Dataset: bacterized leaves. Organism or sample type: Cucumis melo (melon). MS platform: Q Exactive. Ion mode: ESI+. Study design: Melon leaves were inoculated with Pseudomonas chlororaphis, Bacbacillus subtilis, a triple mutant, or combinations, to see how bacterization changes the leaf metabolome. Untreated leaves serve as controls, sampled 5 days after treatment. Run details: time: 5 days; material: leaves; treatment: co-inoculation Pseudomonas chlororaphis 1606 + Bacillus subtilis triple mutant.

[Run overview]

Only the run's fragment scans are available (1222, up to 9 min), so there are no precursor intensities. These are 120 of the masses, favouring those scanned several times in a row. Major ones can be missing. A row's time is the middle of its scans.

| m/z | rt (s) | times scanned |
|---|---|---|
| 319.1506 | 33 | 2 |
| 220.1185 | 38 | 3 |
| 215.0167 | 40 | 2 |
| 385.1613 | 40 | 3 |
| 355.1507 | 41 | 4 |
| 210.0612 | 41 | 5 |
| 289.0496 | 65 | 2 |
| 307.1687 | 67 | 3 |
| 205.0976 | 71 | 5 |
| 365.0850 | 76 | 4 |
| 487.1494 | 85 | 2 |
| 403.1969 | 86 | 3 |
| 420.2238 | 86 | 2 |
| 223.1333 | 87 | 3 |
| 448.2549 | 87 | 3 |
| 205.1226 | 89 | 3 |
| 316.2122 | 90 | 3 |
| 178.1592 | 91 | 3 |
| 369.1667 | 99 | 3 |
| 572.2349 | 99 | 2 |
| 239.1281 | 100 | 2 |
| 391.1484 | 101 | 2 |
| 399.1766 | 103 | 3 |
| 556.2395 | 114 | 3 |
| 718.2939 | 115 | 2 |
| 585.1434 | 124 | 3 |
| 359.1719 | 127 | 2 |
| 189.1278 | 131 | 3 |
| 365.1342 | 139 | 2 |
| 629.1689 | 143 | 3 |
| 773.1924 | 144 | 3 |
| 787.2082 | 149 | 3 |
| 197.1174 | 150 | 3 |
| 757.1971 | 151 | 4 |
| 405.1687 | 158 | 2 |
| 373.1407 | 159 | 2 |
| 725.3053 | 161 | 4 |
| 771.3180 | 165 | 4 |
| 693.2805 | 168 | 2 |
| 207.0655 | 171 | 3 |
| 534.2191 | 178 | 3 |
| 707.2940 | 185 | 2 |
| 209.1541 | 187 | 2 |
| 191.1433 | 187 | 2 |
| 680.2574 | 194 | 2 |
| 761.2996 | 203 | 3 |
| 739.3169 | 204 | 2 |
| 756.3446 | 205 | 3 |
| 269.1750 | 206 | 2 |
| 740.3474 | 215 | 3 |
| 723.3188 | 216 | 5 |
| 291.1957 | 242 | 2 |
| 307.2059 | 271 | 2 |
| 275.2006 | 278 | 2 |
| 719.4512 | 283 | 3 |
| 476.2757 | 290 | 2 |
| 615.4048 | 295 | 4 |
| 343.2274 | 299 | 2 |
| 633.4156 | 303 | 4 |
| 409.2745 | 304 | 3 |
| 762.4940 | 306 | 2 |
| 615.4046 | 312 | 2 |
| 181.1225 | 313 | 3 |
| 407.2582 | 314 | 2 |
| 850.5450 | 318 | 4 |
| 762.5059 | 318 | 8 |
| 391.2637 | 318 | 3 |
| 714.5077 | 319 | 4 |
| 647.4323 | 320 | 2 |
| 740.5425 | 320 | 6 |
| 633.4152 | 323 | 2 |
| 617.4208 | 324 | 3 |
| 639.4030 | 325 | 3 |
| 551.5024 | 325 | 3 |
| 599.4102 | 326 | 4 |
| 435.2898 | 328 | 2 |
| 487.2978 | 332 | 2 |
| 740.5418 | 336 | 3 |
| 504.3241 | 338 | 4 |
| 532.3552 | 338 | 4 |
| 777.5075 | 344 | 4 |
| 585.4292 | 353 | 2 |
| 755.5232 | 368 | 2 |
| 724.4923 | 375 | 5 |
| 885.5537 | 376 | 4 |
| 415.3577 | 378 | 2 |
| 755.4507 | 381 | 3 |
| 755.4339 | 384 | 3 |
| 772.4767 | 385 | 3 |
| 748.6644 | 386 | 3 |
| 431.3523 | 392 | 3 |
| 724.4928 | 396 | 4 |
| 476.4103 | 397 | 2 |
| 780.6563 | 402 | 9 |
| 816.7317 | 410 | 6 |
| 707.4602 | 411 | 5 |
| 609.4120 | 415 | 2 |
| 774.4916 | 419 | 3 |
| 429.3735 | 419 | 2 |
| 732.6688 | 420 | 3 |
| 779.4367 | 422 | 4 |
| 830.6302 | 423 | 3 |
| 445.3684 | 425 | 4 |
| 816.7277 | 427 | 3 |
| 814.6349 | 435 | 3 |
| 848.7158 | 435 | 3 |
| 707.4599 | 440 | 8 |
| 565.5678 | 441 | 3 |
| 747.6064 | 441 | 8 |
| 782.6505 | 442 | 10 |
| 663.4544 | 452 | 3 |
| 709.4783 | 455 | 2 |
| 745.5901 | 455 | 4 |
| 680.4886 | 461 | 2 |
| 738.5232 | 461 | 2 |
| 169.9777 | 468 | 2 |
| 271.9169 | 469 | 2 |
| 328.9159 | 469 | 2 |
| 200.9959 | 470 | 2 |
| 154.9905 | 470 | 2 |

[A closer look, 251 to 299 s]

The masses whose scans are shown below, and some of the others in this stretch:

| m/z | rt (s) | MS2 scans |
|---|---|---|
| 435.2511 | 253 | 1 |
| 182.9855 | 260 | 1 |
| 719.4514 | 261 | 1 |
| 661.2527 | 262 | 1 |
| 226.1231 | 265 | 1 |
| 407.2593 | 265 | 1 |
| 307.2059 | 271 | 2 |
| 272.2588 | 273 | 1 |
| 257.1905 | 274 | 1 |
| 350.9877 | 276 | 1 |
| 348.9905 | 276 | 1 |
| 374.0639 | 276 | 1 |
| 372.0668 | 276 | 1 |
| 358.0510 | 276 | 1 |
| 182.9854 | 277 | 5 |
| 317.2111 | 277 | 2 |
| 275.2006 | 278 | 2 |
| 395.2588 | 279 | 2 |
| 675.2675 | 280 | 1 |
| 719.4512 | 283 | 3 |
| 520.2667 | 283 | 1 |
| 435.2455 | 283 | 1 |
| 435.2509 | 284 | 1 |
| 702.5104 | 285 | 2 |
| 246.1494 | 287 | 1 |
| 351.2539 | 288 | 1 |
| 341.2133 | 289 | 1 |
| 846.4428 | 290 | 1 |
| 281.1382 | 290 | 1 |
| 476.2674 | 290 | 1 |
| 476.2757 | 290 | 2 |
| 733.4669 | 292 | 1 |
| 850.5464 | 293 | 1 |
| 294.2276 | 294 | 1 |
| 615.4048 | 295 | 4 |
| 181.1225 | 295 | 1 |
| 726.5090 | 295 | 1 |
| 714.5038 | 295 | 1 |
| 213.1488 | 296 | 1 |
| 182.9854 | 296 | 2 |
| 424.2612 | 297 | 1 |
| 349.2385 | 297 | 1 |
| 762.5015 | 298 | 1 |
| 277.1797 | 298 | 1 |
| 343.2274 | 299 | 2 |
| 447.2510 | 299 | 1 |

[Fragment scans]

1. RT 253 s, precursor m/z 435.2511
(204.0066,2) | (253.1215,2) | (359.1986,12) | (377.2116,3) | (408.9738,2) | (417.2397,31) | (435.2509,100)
Losses from the precursor: H2O to 417.2397. Formula candidates: C26H36NaO4+, score 0.46.

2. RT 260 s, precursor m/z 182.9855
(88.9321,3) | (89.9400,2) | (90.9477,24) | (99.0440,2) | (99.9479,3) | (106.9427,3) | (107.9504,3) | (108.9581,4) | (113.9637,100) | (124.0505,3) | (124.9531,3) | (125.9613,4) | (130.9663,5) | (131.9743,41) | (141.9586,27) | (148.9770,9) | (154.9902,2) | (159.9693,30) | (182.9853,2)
Reads as inorganic or metal-containing ion. (p = 0.80)

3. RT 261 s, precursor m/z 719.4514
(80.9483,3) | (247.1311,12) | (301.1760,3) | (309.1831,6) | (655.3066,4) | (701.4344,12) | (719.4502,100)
Ion formula probably C42H64NaO8+.

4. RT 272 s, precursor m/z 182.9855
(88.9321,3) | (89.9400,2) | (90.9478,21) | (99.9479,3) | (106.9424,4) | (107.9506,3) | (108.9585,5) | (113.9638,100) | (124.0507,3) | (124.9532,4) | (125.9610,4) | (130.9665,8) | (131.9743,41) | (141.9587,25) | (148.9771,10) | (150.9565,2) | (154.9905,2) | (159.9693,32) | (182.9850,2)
Reads as iron adduct ion (FeC5H7N2O2+). (p = 0.91)

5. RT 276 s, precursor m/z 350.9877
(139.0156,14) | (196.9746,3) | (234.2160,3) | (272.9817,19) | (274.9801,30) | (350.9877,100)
Ion formula probably C9H18Cl3NaO4P+. The selected precursor is its M+2 isotope peak.

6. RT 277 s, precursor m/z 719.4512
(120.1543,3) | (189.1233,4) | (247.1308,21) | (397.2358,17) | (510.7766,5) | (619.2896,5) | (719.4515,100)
Ion formula probably C42H64NaO8+. (p = 0.70).
Annotated peaks: m/z 247.1308 C13H20NaO3+ | m/z 397.2358 C23H34NaO4+ | m/z 719.4515 C42H64NaO8+ precursor

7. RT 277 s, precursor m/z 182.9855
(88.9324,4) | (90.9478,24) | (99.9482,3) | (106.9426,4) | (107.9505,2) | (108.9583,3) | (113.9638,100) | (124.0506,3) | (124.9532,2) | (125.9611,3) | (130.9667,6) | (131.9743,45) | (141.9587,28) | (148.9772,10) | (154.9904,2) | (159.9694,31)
Reads as inorganic or metal-containing ion. (p = 0.80)

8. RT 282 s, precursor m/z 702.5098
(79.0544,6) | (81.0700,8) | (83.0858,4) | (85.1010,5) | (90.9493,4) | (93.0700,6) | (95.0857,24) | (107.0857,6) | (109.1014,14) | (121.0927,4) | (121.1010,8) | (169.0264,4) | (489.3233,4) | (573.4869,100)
[M+NH4]+ of C38H69O8P; a weak lead is CCC=CCC=CCC=CCCCCCCCC(=O)OC(COC(=O)CCCCCCCCCCCCCCC)COP(=O)(O)OC or something close to it. (p = 0.60). Class: Glycerophospholipids.
Annotated peaks: m/z 79.0544 C6H7+ | m/z 81.0700 C6H9+ | m/z 83.0858 C6H11+ | m/z 85.1010 C6H13+ | m/z 93.0700 C7H9+ | m/z 95.0857 C7H11+ | m/z 107.0857 C8H11+ | m/z 109.1014 C8H13+ | m/z 121.1010 C9H13+ | m/z 573.4869 C37H65O4+

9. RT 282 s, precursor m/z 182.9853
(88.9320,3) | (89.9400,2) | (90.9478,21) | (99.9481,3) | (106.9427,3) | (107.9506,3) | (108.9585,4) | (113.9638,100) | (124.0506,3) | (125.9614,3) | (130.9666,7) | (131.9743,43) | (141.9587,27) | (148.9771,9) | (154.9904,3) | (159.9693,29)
Reads as inorganic or metal-containing ion. (p = 0.80)

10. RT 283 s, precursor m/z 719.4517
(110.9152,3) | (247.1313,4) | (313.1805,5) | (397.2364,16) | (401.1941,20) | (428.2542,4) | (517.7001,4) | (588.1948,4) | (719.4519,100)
Ion formula probably C42H64NaO8+. (p = 0.54).
Annotated peaks: m/z 247.1313 C13H20NaO3+ | m/z 313.1805 C20H25O3+ | m/z 401.1941 C21H30NaO6+ | m/z 719.4519 C42H64NaO8+ precursor

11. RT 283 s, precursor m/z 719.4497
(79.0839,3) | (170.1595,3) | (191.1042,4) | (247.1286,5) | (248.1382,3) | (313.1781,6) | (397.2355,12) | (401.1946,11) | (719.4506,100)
Ion formula probably C42H64NaO8+. (p = 0.54).
Annotated peaks: m/z 191.1042 C10H16NaO2+ | m/z 313.1781 C18H26NaO3+ | m/z 397.2355 C23H34NaO4+ | m/z 719.4506 C42H64NaO8+ precursor

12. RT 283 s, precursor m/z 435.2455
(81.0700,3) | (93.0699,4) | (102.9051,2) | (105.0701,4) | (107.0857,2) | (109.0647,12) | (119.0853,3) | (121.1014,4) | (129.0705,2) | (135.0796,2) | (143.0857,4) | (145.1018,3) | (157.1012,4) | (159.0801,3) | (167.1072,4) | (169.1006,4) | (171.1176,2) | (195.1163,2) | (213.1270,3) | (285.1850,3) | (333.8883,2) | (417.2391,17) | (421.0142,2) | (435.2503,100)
By mass alone: 171.1176 C13H15+, 169.1006 C13H13+, 167.1072 C10H15O2+, 157.1012 C12H13+, 145.1018 C11H13+, 143.0857 C11H11+, 129.0705 C10H9+, 121.1014 C9H13+, 119.0853 C9H11+, 109.0647 C7H9O+, 107.0857 C8H11+, 105.0701 C8H9+, 93.0699 C7H9+, 81.0700 C6H9+.

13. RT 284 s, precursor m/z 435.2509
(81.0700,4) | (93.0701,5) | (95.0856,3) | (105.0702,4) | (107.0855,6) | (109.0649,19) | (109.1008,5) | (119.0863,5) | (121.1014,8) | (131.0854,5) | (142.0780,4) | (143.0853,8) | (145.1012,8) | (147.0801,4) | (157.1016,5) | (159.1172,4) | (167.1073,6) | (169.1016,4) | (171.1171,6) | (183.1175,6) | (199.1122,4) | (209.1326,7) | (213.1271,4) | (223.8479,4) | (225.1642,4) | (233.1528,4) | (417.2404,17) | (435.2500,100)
Losses from the precursor: H2O to 417.2404. Formula candidates: C21H40O7P+, score 0.56; C23H35N2O6+, score 0.19; C26H36NaO4+, score 0.15. If right, neutral C21H39O7P, [M+H]+. If C21H40O7P+: fragments: 417.2404 C21H38O6P+, 233.1528 C15H21O2+, 225.1642 C17H21+, 213.1271 C15H17O+, 209.1326 C16H17+, 199.1122 C14H15O+, 183.1175 C14H15+, 171.1171 C13H15+, 169.1016 C13H13+, 167.1073 C10H15O2+, 159.1172 C12H15+, 157.1016 C12H13+, 147.0801 C10H11O+, 145.1012 C11H13+, 143.0853 C11H11+, 131.0854 C10H11+, 121.1014 C9H13+, 119.0863 C9H11+, 109.1008 C8H13+, 109.0649 C7H9O+, 107.0855 C8H11+, 105.0702 C8H9+, 95.0856 C7H11+, 93.0701 C7H9+, 81.0700 C6H9+.

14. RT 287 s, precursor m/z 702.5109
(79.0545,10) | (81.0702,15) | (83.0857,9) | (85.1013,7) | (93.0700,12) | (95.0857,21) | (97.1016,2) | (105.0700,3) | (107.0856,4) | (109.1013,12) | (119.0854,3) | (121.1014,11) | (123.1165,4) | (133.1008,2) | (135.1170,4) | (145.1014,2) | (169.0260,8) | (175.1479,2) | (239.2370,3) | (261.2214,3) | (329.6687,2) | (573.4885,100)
[M+NH4]+ of C38H69O8P; a weak lead is CCC=CCC=CCC=CCCCCCCCC(=O)OC(COC(=O)CCCCCCCCCCCCCCC)COP(=O)(O)OC or something close to it. (p = 0.61). Class: Glycerophospholipids.
Annotated peaks: m/z 79.0545 C6H7+ | m/z 81.0702 C6H9+ | m/z 83.0857 C6H11+ | m/z 85.1013 C6H13+ | m/z 93.0700 C7H9+ | m/z 95.0857 C7H11+ | m/z 109.1013 C8H13+ | m/z 121.1014 C9H13+ | m/z 169.0260 C4H10O5P+ | m/z 573.4885 C37H65O4+

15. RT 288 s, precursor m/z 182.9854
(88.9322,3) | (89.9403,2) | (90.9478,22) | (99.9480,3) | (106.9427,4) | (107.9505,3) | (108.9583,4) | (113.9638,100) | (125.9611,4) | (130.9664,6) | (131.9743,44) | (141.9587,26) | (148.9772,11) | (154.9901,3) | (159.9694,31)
Reads as inorganic or metal-containing ion. (p = 0.80)

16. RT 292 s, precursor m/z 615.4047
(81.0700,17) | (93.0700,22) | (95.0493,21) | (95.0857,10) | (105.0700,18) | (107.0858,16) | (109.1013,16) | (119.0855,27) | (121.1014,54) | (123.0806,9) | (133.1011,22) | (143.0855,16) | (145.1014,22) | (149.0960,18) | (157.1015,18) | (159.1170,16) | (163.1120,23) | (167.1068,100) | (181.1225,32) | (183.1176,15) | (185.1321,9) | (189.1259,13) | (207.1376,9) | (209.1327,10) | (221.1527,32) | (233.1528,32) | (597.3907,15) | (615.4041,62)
Ion formula probably C40H55O5+. (p = 0.68).
Annotated peaks: m/z 81.0700 C6H9+ | m/z 93.0700 C7H9+ | m/z 95.0493 C6H7O+ | m/z 95.0857 C7H11+ | m/z 105.0700 C8H9+ | m/z 107.0858 C8H11+ | m/z 109.1013 C8H13+ | m/z 119.0855 C9H11+ | m/z 121.1014 C9H13+ | m/z 123.0806 C8H11O+ | m/z 133.1011 C10H13+ | m/z 143.0855 C11H11+ | m/z 145.1014 C11H13+ | m/z 149.0960 C10H13O+ | m/z 157.1015 C12H13+ | m/z 159.1170 C12H15+ | m/z 163.1120 C11H15O+ | m/z 167.1068 C10H15O2+ | m/z 181.1225 C11H17O2+ | m/z 183.1176 C14H15+ | m/z 185.1321 C14H17+ | m/z 207.1376 C13H19O2+ | m/z 209.1327 C16H17+ | m/z 233.1528 C15H21O2+ | m/z 615.4041 C40H55O5+ precursor

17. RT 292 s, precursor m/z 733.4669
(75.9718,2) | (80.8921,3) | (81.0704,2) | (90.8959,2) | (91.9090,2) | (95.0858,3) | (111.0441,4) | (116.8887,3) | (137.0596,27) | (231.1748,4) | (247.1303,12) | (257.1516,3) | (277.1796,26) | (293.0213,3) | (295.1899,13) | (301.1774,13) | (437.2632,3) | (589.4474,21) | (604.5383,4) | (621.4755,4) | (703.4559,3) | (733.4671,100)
Losses from the precursor: CH2O to 703.4559. By mass alone: 111.0441 C6H7O2+, 95.0858 C7H11+, 81.0704 C6H9+. Formula candidates: C43H66NaO8+, score 0.12.

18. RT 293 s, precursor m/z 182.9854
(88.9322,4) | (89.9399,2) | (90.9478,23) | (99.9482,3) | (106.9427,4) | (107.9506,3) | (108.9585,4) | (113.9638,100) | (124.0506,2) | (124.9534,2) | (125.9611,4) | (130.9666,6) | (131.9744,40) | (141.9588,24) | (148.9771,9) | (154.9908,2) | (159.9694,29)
Reads as iron adduct ion (FeC5H7N2O2+). (p = 0.91)

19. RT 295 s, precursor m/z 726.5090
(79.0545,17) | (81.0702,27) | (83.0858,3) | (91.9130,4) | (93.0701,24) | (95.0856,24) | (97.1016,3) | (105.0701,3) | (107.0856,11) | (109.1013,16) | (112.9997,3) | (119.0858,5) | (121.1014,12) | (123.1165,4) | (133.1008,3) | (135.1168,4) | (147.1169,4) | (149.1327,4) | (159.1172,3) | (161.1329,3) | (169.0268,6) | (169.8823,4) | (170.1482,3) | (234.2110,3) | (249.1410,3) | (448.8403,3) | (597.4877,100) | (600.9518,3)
[M+NH4]+ of C40H69O8P; a weak lead is CCC=CCC=CCC=CCCCCCCCC(=O)OC(COC(=O)CCCCCCCC=CCC=CCCCCC)COP(=O)(O)OC or something close to it. (p = 0.65). Class: Glycerophospholipids.
Annotated peaks: m/z 79.0545 C6H7+ | m/z 81.0702 C6H9+ | m/z 93.0701 C7H9+ | m/z 95.0856 C7H11+ | m/z 107.0856 C8H11+ | m/z 109.1013 C8H13+ | m/z 119.0858 C9H11+ | m/z 121.1014 C9H13+ | m/z 135.1168 C10H15+ | m/z 147.1169 C11H15+ | m/z 169.0268 C4H10O5P+

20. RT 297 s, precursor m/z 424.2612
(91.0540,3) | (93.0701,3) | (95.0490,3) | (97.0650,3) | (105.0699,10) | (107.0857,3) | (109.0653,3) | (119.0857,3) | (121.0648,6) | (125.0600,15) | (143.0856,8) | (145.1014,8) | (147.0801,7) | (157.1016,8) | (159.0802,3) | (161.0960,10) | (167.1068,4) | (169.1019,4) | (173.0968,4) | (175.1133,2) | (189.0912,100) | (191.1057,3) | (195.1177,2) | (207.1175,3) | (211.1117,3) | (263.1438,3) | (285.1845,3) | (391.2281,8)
By mass alone: 157.1016 C12H13+, 145.1014 C11H13+, 143.0856 C11H11+, 125.0600 C7H9O2+, 121.0648 C8H9O+, 105.0699 C8H9+. Formula candidates: C23H39NO4P+, score 0.25; C25H34N3O3+, score 0.08.

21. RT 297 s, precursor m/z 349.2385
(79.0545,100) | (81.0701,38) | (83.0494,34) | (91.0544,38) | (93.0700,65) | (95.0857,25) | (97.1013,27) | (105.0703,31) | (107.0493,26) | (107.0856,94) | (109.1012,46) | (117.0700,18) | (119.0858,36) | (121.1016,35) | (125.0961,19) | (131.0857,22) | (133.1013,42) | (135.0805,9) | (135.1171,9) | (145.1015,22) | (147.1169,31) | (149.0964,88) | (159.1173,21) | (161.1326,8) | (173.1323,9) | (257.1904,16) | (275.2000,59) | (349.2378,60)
A weak lead: MG 18:4;O, C21H34O5, [M+H-H2O]+. (p = 0.58).
Annotated peaks: m/z 79.0545 C6H7+ | m/z 81.0701 C6H9+ | m/z 83.0494 C5H7O+ | m/z 91.0544 C7H7+ | m/z 93.0700 C7H9+ | m/z 95.0857 C7H11+ | m/z 97.1013 C7H13+ | m/z 105.0703 C8H9+ | m/z 107.0493 C7H7O+ | m/z 107.0856 C8H11+ | m/z 109.1012 C8H13+ | m/z 117.0700 C9H9+ | m/z 119.0858 C9H11+ | m/z 121.1016 C9H13+ | m/z 125.0961 C8H13O+ | m/z 131.0857 C10H11+ | m/z 133.1013 C10H13+ | m/z 135.0805 C9H11O+ | m/z 135.1171 C10H15+ | m/z 145.1015 C11H13+ | m/z 147.1169 C11H15+ | m/z 149.0964 C10H13O+ | m/z 159.1173 C12H15+ (loss of C9H18O4) | m/z 161.1326 C12H17+ (loss of C9H16O4) | m/z 173.1323 C13H17+ (loss of C8H16O4) | m/z 257.1904 C18H25O+ (loss of C3H8O3) | m/z 275.2000 C18H27O2+ (loss of C3H6O2) | m/z 349.2378 C21H33O4+ precursor

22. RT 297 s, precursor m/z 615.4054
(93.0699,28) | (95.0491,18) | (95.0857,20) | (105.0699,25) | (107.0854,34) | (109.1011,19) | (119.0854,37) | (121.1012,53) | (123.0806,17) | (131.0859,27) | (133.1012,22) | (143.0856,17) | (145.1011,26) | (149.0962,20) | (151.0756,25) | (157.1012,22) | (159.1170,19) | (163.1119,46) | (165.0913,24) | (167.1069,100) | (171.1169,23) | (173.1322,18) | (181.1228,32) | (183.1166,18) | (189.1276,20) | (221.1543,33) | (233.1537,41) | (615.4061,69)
Ion formula probably C40H55O5+. (p = 0.68).
Annotated peaks: m/z 93.0699 C7H9+ | m/z 95.0491 C6H7O+ | m/z 95.0857 C7H11+ | m/z 105.0699 C8H9+ | m/z 107.0854 C8H11+ | m/z 109.1011 C8H13+ | m/z 119.0854 C9H11+ | m/z 121.1012 C9H13+ | m/z 123.0806 C8H11O+ | m/z 131.0859 C10H11+ | m/z 133.1012 C10H13+ | m/z 143.0856 C11H11+ | m/z 145.1011 C11H13+ | m/z 149.0962 C10H13O+ | m/z 151.0756 C9H11O2+ | m/z 157.1012 C12H13+ | m/z 159.1170 C12H15+ | m/z 163.1119 C11H15O+ | m/z 165.0913 C10H13O2+ | m/z 167.1069 C10H15O2+ | m/z 171.1169 C13H15+ | m/z 173.1322 C13H17+ | m/z 181.1228 C11H17O2+ | m/z 183.1166 C14H15+ | m/z 189.1276 C13H17O+ | m/z 221.1543 C14H21O2+ | m/z 233.1537 C15H21O2+ | m/z 615.4061 C40H55O5+ precursor

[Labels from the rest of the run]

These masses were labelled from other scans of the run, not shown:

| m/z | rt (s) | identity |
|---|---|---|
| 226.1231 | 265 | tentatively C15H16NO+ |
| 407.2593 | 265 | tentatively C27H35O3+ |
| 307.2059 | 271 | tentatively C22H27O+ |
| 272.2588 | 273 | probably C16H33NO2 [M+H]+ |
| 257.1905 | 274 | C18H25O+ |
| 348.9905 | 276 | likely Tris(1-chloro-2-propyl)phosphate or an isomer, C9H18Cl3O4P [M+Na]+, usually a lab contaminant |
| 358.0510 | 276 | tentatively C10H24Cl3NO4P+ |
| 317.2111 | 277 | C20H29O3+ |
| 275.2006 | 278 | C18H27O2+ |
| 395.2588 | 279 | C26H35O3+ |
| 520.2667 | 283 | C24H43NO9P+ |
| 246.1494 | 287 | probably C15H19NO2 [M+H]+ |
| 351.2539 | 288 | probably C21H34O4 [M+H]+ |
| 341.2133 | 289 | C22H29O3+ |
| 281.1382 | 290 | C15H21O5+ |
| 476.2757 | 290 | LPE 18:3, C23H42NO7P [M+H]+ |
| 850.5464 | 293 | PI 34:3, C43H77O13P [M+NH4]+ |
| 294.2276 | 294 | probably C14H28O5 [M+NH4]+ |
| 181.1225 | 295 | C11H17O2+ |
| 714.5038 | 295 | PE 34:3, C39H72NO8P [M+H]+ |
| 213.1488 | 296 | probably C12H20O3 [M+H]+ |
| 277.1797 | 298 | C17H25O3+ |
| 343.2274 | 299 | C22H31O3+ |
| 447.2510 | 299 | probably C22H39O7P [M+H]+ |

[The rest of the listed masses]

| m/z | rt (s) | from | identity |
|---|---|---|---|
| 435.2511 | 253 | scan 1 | unknown |
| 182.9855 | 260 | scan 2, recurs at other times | probably an inorganic or metal-containing ion (perhaps background, or a peak's tail) |
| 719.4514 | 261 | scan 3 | tentatively C42H64NaO8+ |
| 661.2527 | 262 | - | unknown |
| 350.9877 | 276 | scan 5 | perhaps an isotope peak of C9H18Cl3NaO4P+ |
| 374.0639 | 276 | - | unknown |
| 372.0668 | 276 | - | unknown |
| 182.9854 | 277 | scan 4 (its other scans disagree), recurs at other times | probably an iron adduct ion (perhaps background, or a peak's tail) |
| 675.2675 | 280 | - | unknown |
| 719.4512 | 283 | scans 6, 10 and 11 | tentatively C42H64NaO8+ |
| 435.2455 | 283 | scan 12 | unknown |
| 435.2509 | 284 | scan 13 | unknown |
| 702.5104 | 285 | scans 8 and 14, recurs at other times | tentatively CCC=CCC=CCC=CCCCCCCCC(=O)OC(COC(=O)CCCCCCCCCCCCCCC)COP(=O)(O)OC or an isomer, C38H69O8P [M+NH4]+ (perhaps background, or a peak's tail) |
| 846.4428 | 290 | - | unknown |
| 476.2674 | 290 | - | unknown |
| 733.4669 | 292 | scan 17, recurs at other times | unknown (perhaps background, or a peak's tail) |
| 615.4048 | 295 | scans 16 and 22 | tentatively C40H55O5+ |
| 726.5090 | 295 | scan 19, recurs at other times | tentatively CCC=CCC=CCC=CCCCCCCCC(=O)OC(COC(=O)CCCCCCCC=CCC=CCCCCC)COP(=O)(O)OC or an isomer, C40H69O8P [M+NH4]+ (perhaps background, or a peak's tail) |
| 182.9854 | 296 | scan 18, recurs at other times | probably an iron adduct ion (perhaps background, or a peak's tail) |
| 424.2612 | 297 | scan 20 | unknown |
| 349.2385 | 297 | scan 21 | tentatively MG 18:4;O, C21H34O5 [M+H-H2O]+ |
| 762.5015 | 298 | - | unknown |